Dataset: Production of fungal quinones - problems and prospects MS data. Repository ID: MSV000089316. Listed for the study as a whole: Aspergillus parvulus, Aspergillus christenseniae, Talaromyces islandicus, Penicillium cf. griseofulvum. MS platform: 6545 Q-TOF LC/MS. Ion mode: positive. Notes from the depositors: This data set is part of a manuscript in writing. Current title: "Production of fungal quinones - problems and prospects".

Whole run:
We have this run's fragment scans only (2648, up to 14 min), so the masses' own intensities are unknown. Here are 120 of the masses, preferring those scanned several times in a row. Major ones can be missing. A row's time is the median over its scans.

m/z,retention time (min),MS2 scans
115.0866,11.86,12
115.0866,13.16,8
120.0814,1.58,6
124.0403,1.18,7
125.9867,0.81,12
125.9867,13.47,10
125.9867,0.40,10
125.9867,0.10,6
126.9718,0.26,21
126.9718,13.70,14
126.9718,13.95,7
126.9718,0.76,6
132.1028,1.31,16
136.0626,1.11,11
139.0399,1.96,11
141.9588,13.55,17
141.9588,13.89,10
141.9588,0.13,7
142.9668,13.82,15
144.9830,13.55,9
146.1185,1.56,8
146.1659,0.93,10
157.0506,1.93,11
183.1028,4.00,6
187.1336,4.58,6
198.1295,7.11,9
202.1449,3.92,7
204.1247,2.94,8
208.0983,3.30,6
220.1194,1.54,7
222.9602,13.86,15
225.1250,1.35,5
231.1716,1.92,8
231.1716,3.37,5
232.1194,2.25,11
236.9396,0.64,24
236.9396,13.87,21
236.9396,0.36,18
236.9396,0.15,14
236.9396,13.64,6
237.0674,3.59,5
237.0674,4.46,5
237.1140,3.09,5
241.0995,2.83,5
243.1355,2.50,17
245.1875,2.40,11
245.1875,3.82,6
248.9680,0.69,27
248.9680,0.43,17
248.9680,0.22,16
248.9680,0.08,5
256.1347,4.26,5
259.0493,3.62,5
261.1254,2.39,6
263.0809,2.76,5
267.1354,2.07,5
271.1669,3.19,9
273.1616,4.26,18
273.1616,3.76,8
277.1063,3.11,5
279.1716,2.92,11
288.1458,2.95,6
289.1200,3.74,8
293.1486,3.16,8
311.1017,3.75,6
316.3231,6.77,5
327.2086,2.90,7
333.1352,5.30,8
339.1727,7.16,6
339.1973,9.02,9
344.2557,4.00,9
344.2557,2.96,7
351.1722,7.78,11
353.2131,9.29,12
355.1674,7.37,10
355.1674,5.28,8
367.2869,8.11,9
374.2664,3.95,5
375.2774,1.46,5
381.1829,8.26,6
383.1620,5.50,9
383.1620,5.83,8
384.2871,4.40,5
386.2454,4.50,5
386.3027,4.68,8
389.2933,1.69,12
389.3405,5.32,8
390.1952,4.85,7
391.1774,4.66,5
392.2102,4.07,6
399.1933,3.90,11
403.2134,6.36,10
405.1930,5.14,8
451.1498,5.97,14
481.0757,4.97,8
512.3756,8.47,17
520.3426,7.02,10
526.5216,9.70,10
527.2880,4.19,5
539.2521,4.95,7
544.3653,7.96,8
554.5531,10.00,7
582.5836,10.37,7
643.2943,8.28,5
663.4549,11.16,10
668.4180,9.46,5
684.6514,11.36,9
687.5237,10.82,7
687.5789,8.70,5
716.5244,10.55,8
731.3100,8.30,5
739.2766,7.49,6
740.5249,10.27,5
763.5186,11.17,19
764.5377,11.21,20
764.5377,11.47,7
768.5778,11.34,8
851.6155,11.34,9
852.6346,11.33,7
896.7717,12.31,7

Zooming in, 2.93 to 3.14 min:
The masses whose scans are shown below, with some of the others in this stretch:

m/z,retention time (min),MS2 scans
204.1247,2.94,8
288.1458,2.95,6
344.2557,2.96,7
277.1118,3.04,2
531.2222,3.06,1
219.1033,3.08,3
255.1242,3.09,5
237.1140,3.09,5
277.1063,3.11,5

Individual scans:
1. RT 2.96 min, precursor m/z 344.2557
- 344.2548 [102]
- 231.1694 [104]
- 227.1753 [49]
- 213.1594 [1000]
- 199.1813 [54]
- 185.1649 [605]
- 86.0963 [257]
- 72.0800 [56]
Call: Tentatively Ile-Val-Leu, CCC(C)C(N)C(=O)NC(C(=O)NC(CC(C)C)C(=O)O)C(C)C or a related isomer (C17H33N3O4, [M+H]+). (p = 0.51). Class: Polypeptides.
Annotated peaks:
344.2548 C17H34N3O4+ (precursor)
231.1694 C11H23N2O3+
227.1753 C12H23N2O2+
213.1594 C11H21N2O2+
199.1813 C11H23N2O+
185.1649 C10H21N2O+
86.0963 C5H12N+
72.0800 C4H10N+

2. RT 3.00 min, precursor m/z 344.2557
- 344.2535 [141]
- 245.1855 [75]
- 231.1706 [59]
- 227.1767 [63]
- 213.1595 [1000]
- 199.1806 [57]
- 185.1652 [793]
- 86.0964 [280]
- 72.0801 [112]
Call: Tentatively Ile-Val-Leu, CCC(C)C(N)C(=O)NC(C(=O)NC(CC(C)C)C(=O)O)C(C)C or a related isomer (C17H33N3O4, [M+H]+). (p = 0.51). Class: Polypeptides.
Annotated peaks:
344.2535 C17H34N3O4+ (precursor)
245.1855 C12H25N2O3+ (C5H9NO lost)
231.1706 C11H23N2O3+
213.1595 C11H21N2O2+
199.1806 C11H23N2O+
185.1652 C10H21N2O+
86.0964 C5H12N+
72.0801 C4H10N+

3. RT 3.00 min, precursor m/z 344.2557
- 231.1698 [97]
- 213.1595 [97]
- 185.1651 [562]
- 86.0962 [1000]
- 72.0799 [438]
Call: Ion C17H34N3O4+, likely [M+H]+ of C17H33N3O4; structure open. (p = 0.99). Class: Polypeptides.
Annotated peaks:
231.1698 C11H23N2O3+
213.1595 C11H21N2O2+
185.1651 C10H21N2O+
86.0962 C5H12N+
72.0799 C4H10N+
Chance of each structure for C17H33N3O4 [M+H]+:
Val-Ile-Ile, CCC(C)C(NC(=O)C(NC(=O)C(N)C(C)C)C(C)CC)C(=O)O: 0.06
Val-Ile-Leu, CCC(C)C(NC(=O)C(N)C(C)C)C(=O)NC(CC(C)C)C(=O)O: 0.04
Val-Leu-Ile, CCC(C)C(NC(=O)C(CC(C)C)NC(=O)C(N)C(C)C)C(=O)O: 0.03
not listed: 0.87

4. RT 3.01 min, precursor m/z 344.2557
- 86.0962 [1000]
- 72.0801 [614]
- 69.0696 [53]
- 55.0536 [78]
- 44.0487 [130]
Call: Tentatively Val-Leu-Ile, CCC(C)C(NC(=O)C(CC(C)C)NC(=O)C(N)C(C)C)C(=O)O or a related isomer (C17H33N3O4, [M+H]+). (p = 0.51). Class: Polypeptides.
Annotated peaks:
86.0962 C5H12N+
72.0801 C4H10N+
69.0696 C5H9+
55.0536 C4H7+
44.0487 C2H6N+

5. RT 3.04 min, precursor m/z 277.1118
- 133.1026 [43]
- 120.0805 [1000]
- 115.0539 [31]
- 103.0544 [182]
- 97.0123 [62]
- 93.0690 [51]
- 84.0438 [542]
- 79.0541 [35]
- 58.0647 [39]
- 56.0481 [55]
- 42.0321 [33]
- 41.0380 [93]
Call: By mass alone: 120.0805 C8H10N+, 103.0544 C8H7+, 84.0438 C4H6NO+, 41.0380 C3H5+. Possible markers: 120.0805 (phenylalanine immonium), 84.0438 (glutamate or glutamine fragment). Formula: undetermined. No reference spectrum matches.

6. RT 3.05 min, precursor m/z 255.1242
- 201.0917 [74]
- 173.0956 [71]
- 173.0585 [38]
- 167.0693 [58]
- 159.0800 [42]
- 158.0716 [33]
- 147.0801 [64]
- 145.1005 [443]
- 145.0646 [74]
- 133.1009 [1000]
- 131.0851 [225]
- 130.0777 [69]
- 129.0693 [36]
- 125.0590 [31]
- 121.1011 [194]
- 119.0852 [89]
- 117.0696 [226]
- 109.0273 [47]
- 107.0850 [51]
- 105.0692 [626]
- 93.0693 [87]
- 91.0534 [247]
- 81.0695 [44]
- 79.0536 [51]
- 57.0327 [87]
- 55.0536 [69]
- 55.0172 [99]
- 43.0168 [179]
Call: Ion C13H19O5+, likely [M+H]+ of C13H18O5; structure open. (p = 0.99).
Annotated peaks:
201.0917 C13H13O2+ (3 H2O lost)
173.0956 C12H13O+
167.0693 C9H11O3+ (C4H8O2 lost)
159.0800 C11H11O+
147.0801 C10H11O+
145.1005 C11H13+
145.0646 C10H9O+
133.1009 C10H13+
131.0851 C10H11+
121.1011 C9H13+
119.0852 C9H11+
117.0696 C9H9+
109.0273 C6H5O2+
107.0850 C8H11+
105.0692 C8H9+
93.0693 C7H9+
91.0534 C7H7+
81.0695 C6H9+
79.0536 C6H7+
57.0327 C3H5O+
55.0536 C4H7+
55.0172 C3H3O+
43.0168 C2H3O+

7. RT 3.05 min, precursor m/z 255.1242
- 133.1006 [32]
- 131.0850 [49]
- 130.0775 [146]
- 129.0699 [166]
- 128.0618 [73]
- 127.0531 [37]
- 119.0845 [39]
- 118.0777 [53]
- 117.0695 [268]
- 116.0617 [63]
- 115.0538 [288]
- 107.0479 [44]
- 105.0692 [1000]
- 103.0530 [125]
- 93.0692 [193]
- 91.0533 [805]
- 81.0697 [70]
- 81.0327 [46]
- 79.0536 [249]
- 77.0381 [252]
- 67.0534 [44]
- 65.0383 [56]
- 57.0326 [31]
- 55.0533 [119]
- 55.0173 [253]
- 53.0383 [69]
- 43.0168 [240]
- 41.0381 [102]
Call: Ion C13H19O5+, likely [M+H]+ of C13H18O5; structure open. (p = 0.99).
Annotated peaks:
131.0850 C10H11+
130.0775 C10H10+•
129.0699 C10H9+
117.0695 C9H9+
115.0538 C9H7+
107.0479 C7H7O+
105.0692 C8H9+
103.0530 C8H7+
93.0692 C7H9+
91.0533 C7H7+
81.0697 C6H9+
81.0327 C5H5O+
79.0536 C6H7+
77.0381 C6H5+
67.0534 C5H7+
65.0383 C5H5+
55.0533 C4H7+
55.0173 C3H3O+
53.0383 C4H5+
43.0168 C2H3O+
41.0381 C3H5+

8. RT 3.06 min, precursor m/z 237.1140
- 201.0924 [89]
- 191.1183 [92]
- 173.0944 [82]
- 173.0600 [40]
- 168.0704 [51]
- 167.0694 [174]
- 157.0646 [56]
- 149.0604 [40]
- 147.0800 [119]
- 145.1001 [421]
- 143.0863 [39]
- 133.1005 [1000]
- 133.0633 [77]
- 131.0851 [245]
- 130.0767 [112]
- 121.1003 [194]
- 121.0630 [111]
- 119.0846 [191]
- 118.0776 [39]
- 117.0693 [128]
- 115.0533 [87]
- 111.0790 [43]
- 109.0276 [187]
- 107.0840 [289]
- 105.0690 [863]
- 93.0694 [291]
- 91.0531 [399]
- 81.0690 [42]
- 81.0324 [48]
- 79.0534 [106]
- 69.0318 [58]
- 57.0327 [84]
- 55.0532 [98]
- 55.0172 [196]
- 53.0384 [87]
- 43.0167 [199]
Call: Ion C13H17O4+, likely [M+H]+ of C13H16O4; structure open. (p = 0.73).
Annotated peaks:
173.0944 C12H13O+ (CH2O2 + H2O lost)
167.0694 C9H11O3+ (C4H6O lost)
157.0646 C11H9O+
149.0604 C9H9O2+ (C4H8O2 lost)
147.0800 C10H11O+ (C3H6O3 lost)
145.1001 C11H13+ (C2H4O4 lost)
133.1005 C10H13+
133.0633 C9H9O+
131.0851 C10H11+
130.0767 C10H10+•
121.1003 C9H13+
119.0846 C9H11+
117.0693 C9H9+
115.0533 C9H7+
111.0790 C7H11O+
109.0276 C6H5O2+
105.0690 C8H9+
93.0694 C7H9+
91.0531 C7H7+
81.0690 C6H9+
81.0324 C5H5O+
79.0534 C6H7+
57.0327 C3H5O+
55.0532 C4H7+
55.0172 C3H3O+
53.0384 C4H5+
43.0167 C2H3O+

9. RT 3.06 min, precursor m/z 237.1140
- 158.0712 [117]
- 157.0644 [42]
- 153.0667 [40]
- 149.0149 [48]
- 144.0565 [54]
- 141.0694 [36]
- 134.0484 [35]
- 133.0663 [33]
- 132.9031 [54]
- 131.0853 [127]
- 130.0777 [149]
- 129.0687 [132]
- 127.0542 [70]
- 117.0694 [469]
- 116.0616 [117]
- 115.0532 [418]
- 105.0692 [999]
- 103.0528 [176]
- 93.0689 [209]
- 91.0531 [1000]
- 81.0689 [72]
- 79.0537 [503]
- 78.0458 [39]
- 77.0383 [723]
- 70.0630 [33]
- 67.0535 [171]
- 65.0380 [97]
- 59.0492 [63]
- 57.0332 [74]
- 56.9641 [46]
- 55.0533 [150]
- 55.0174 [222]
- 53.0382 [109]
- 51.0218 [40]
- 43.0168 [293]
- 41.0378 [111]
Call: Ion C13H17O4+, likely [M+H]+ of C13H16O4; structure open. (p = 0.88).
Annotated peaks:
158.0712 C11H10O+•
157.0644 C11H9O+
131.0853 C10H11+
130.0777 C10H10+•
129.0687 C10H9+
127.0542 C10H7+
117.0694 C9H9+
116.0616 C9H8+•
115.0532 C9H7+
105.0692 C8H9+
93.0689 C7H9+
91.0531 C7H7+
81.0689 C6H9+
79.0537 C6H7+
77.0383 C6H5+
67.0535 C5H7+
65.0380 C5H5+
59.0492 C3H7O+
57.0332 C3H5O+
55.0533 C4H7+
55.0174 C3H3O+
53.0382 C4H5+
43.0168 C2H3O+
41.0378 C3H5+

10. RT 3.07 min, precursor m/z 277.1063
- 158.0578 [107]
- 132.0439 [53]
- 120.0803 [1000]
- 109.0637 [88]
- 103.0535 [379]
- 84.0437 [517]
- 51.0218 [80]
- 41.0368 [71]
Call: Comes out with scan 6, and the two masses fit one molecule, C13H18O5, as [M+H]+ there and [M+Na]+ here. Without that clue: By mass alone: 120.0803 C8H10N+, 103.0535 C8H7+, 84.0437 C4H6NO+. Possible markers: 120.0803 (phenylalanine immonium), 84.0437 (glutamate or glutamine fragment). Formula: undetermined. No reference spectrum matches.

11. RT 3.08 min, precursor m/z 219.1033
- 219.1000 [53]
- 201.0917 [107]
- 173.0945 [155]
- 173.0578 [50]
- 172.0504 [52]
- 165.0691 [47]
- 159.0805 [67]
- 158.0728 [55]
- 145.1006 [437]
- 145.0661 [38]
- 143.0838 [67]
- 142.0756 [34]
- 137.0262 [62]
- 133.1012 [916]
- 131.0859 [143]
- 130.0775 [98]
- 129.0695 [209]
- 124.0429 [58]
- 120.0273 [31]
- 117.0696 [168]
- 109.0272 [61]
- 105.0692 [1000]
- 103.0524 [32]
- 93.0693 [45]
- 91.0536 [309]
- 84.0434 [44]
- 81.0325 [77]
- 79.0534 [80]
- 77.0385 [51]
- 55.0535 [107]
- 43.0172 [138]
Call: Appears at about the same time as scan 6, and the two masses fit one molecule, C13H18O5, as [M+H]+ there and [M+H-2H2O]+ here. That would make the ion C13H15O3+.
Annotated peaks:
219.1000 C13H15O3+ (precursor)
201.0917 C13H13O2+ (H2O lost)
173.0945 C12H13O+ (CH2O2 lost)
165.0691 C13H9+ (3 H2O lost)
159.0805 C11H11O+ (C2H4O2 lost)
145.1006 C11H13+ (C2H2O3 lost)
133.1012 C10H13+ (C3H2O3 lost)
131.0859 C10H11+ (C3H4O3 lost)
129.0695 C10H9+ (C3H6O3 lost)
117.0696 C9H9+
109.0272 C6H5O2+
105.0692 C8H9+
93.0693 C7H9+
91.0536 C7H7+
81.0325 C5H5O+
79.0534 C6H7+
77.0385 C6H5+
55.0535 C4H7+
43.0172 C2H3O+

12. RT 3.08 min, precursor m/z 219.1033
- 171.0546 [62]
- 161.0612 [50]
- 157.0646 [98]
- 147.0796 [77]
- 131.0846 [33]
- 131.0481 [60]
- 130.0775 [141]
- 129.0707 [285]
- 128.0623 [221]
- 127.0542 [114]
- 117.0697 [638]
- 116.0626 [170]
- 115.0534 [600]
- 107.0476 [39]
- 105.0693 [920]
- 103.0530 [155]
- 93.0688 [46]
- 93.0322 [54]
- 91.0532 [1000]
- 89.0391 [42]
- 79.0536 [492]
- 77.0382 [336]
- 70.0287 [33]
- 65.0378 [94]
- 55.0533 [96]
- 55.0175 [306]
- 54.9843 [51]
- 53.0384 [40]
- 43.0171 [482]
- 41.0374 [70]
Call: Appears at about the same time as scan 6, and together they fit one molecule, C13H18O5, as [M+H]+ there and [M+H-2H2O]+ here. The ion is then C13H15O3+.
Annotated peaks:
157.0646 C11H9O+ (C2H6O2 lost)
147.0796 C10H11O+ (C3H4O2 lost)
131.0481 C9H7O+ (C4H8O2 lost)
130.0775 C10H10+•
128.0623 C10H8+•
127.0542 C10H7+ (C3H8O3 lost)
117.0697 C9H9+
116.0626 C9H8+•
115.0534 C9H7+
105.0693 C8H9+
103.0530 C8H7+
93.0688 C7H9+
93.0322 C6H5O+
91.0532 C7H7+
89.0391 C7H5+
79.0536 C6H7+
77.0382 C6H5+
65.0378 C5H5+
55.0533 C4H7+
55.0175 C3H3O+
43.0171 C2H3O+
41.0374 C3H5+

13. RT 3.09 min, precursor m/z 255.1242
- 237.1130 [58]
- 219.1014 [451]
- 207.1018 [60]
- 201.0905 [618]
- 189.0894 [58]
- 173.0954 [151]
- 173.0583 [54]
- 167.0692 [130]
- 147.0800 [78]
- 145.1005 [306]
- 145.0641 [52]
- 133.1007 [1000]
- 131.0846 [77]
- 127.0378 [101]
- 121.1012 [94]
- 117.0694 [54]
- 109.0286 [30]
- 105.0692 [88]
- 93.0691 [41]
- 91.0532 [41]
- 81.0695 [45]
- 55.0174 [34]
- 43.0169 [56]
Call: Ion C13H19O5+, likely [M+H]+ of C13H18O5; structure open. (p = 0.97).
Annotated peaks:
237.1130 C13H17O4+ (H2O lost)
219.1014 C13H15O3+ (2 H2O lost)
207.1018 C12H15O3+ (CH4O2 lost)
201.0905 C13H13O2+ (3 H2O lost)
189.0894 C12H13O2+
173.0954 C12H13O+
173.0583 C11H9O2+
167.0692 C9H11O3+ (C4H8O2 lost)
147.0800 C10H11O+
145.1005 C11H13+
145.0641 C10H9O+
133.1007 C10H13+
131.0846 C10H11+
127.0378 C6H7O3+
121.1012 C9H13+
117.0694 C9H9+
105.0692 C8H9+
93.0691 C7H9+
91.0532 C7H7+
81.0695 C6H9+
43.0169 C2H3O+

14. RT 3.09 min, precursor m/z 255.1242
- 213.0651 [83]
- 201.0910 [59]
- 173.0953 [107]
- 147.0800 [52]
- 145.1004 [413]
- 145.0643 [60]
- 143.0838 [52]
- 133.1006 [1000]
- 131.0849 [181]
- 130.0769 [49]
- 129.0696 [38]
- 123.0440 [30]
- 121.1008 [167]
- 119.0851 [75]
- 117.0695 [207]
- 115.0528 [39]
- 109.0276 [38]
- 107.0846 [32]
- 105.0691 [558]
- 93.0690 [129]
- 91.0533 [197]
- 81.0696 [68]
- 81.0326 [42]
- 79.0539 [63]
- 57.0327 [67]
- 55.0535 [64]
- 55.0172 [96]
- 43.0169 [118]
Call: Ion C13H19O5+, likely [M+H]+ of C13H18O5; structure open. (p = 0.99).
Annotated peaks:
201.0910 C13H13O2+ (3 H2O lost)
173.0953 C12H13O+
147.0800 C10H11O+
145.1004 C11H13+
145.0643 C10H9O+
133.1006 C10H13+
131.0849 C10H11+
121.1008 C9H13+
119.0851 C9H11+
117.0695 C9H9+
105.0691 C8H9+
93.0690 C7H9+
91.0533 C7H7+
81.0696 C6H9+
81.0326 C5H5O+
79.0539 C6H7+
57.0327 C3H5O+
55.0535 C4H7+
55.0172 C3H3O+
43.0169 C2H3O+

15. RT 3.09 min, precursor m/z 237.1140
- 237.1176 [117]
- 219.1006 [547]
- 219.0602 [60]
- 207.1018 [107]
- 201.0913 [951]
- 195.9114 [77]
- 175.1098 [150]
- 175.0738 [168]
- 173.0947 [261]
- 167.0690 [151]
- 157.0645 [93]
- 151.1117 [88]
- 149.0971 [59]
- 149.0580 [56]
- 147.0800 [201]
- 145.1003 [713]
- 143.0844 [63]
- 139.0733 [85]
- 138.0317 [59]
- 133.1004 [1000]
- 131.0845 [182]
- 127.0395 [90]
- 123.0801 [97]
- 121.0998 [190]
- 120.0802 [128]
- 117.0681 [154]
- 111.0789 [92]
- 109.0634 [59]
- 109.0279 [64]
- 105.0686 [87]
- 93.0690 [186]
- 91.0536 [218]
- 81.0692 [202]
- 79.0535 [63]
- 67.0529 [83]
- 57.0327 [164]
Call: Formula only (level 4): C13H16O4, [M+H]+.
Annotated peaks:
219.1006 C13H15O3+ (H2O lost)
207.1018 C12H15O3+ (CH2O lost)
201.0913 C13H13O2+ (2 H2O lost)
175.0738 C11H11O2+ (C2H6O2 lost)
173.0947 C12H13O+ (CH2O2 + H2O lost)
167.0690 C9H11O3+ (C4H6O lost)
157.0645 C11H9O+
151.1117 C10H15O+ (C3H2O3 lost)
147.0800 C10H11O+ (C3H6O3 lost)
145.1003 C11H13+ (C2H4O4 lost)
143.0844 C11H11+ (C2H6O4 lost)
133.1004 C10H13+
131.0845 C10H11+
127.0395 C6H7O3+
123.0801 C8H11O+
121.0998 C9H13+
109.0634 C7H9O+
109.0279 C6H5O2+
105.0686 C8H9+
93.0690 C7H9+
91.0536 C7H7+
81.0692 C6H9+
79.0535 C6H7+
67.0529 C5H7+
57.0327 C3H5O+

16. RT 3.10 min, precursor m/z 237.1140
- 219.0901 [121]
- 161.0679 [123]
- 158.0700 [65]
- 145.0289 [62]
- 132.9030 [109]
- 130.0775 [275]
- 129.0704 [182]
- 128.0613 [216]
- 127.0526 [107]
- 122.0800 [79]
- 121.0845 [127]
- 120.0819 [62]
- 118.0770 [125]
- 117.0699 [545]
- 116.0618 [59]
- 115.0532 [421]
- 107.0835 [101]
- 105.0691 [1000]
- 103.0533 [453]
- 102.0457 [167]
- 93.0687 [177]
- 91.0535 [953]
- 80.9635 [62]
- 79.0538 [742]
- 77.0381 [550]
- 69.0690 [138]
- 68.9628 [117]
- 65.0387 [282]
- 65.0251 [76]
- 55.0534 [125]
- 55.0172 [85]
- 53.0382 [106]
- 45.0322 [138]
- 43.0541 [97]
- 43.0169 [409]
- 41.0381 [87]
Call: Ion C13H17O4+, likely [M+H]+ of C13H16O4; structure open. (p = 0.87).
Annotated peaks:
130.0775 C10H10+•
129.0704 C10H9+
128.0613 C10H8+•
121.0845 C5H13O3+
118.0770 C9H10+•
117.0699 C9H9+
115.0532 C9H7+
105.0691 C8H9+
103.0533 C8H7+
102.0457 C8H6+•
93.0687 C7H9+
91.0535 C7H7+
79.0538 C6H7+
77.0381 C6H5+
69.0690 C5H9+
65.0387 C5H5+
55.0534 C4H7+
55.0172 C3H3O+
53.0382 C4H5+
43.0541 C3H7+
43.0169 C2H3O+
41.0381 C3H5+

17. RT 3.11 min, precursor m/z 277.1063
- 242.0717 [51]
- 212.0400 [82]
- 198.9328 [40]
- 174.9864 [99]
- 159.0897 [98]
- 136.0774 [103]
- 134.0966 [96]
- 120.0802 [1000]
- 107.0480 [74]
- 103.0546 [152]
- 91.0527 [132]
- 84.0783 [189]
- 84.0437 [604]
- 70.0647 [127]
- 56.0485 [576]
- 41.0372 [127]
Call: Elutes with scan 6, and together they fit one molecule, C13H18O5, as [M+H]+ there and [M+Na]+ here. From this scan alone: By mass alone: 134.0966 C9H12N+, 120.0802 C8H10N+, 103.0546 C8H7+, 84.0437 C4H6NO+, 70.0647 C4H8N+, 56.0485 C3H6N+. Possible markers: 120.0802 (phenylalanine immonium), 84.0437 (glutamate or glutamine fragment). Formula: undetermined. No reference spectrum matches.

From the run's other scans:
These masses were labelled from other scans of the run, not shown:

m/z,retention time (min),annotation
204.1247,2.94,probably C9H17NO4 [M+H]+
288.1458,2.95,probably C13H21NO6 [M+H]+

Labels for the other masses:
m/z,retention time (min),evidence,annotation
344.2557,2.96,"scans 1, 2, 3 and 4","tentatively Ile-Val-Leu or an isomer, C17H33N3O4 [M+H]+"
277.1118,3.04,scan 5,unknown
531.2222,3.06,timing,probably [2M+Na]+ of the molecule that gives 255.1242 (C13H18O5)
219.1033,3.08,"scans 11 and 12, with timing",probably [M+H-2H2O]+ of the molecule that gives 255.1242 (C13H18O5)
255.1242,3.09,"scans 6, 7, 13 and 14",probably C13H18O5 [M+H]+
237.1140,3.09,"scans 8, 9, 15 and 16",probably C13H16O4 [M+H]+
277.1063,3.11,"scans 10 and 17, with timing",probably [M+Na]+ of the molecule that gives 255.1242 (C13H18O5)

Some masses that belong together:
- At 3.09 min, 4 masses probably come from one molecule, C13H18O5: 255.1242 [M+H]+, 277.1063 [M+Na]+, 219.1033 [M+H-2H2O]+ and 531.2222 [2M+Na]+.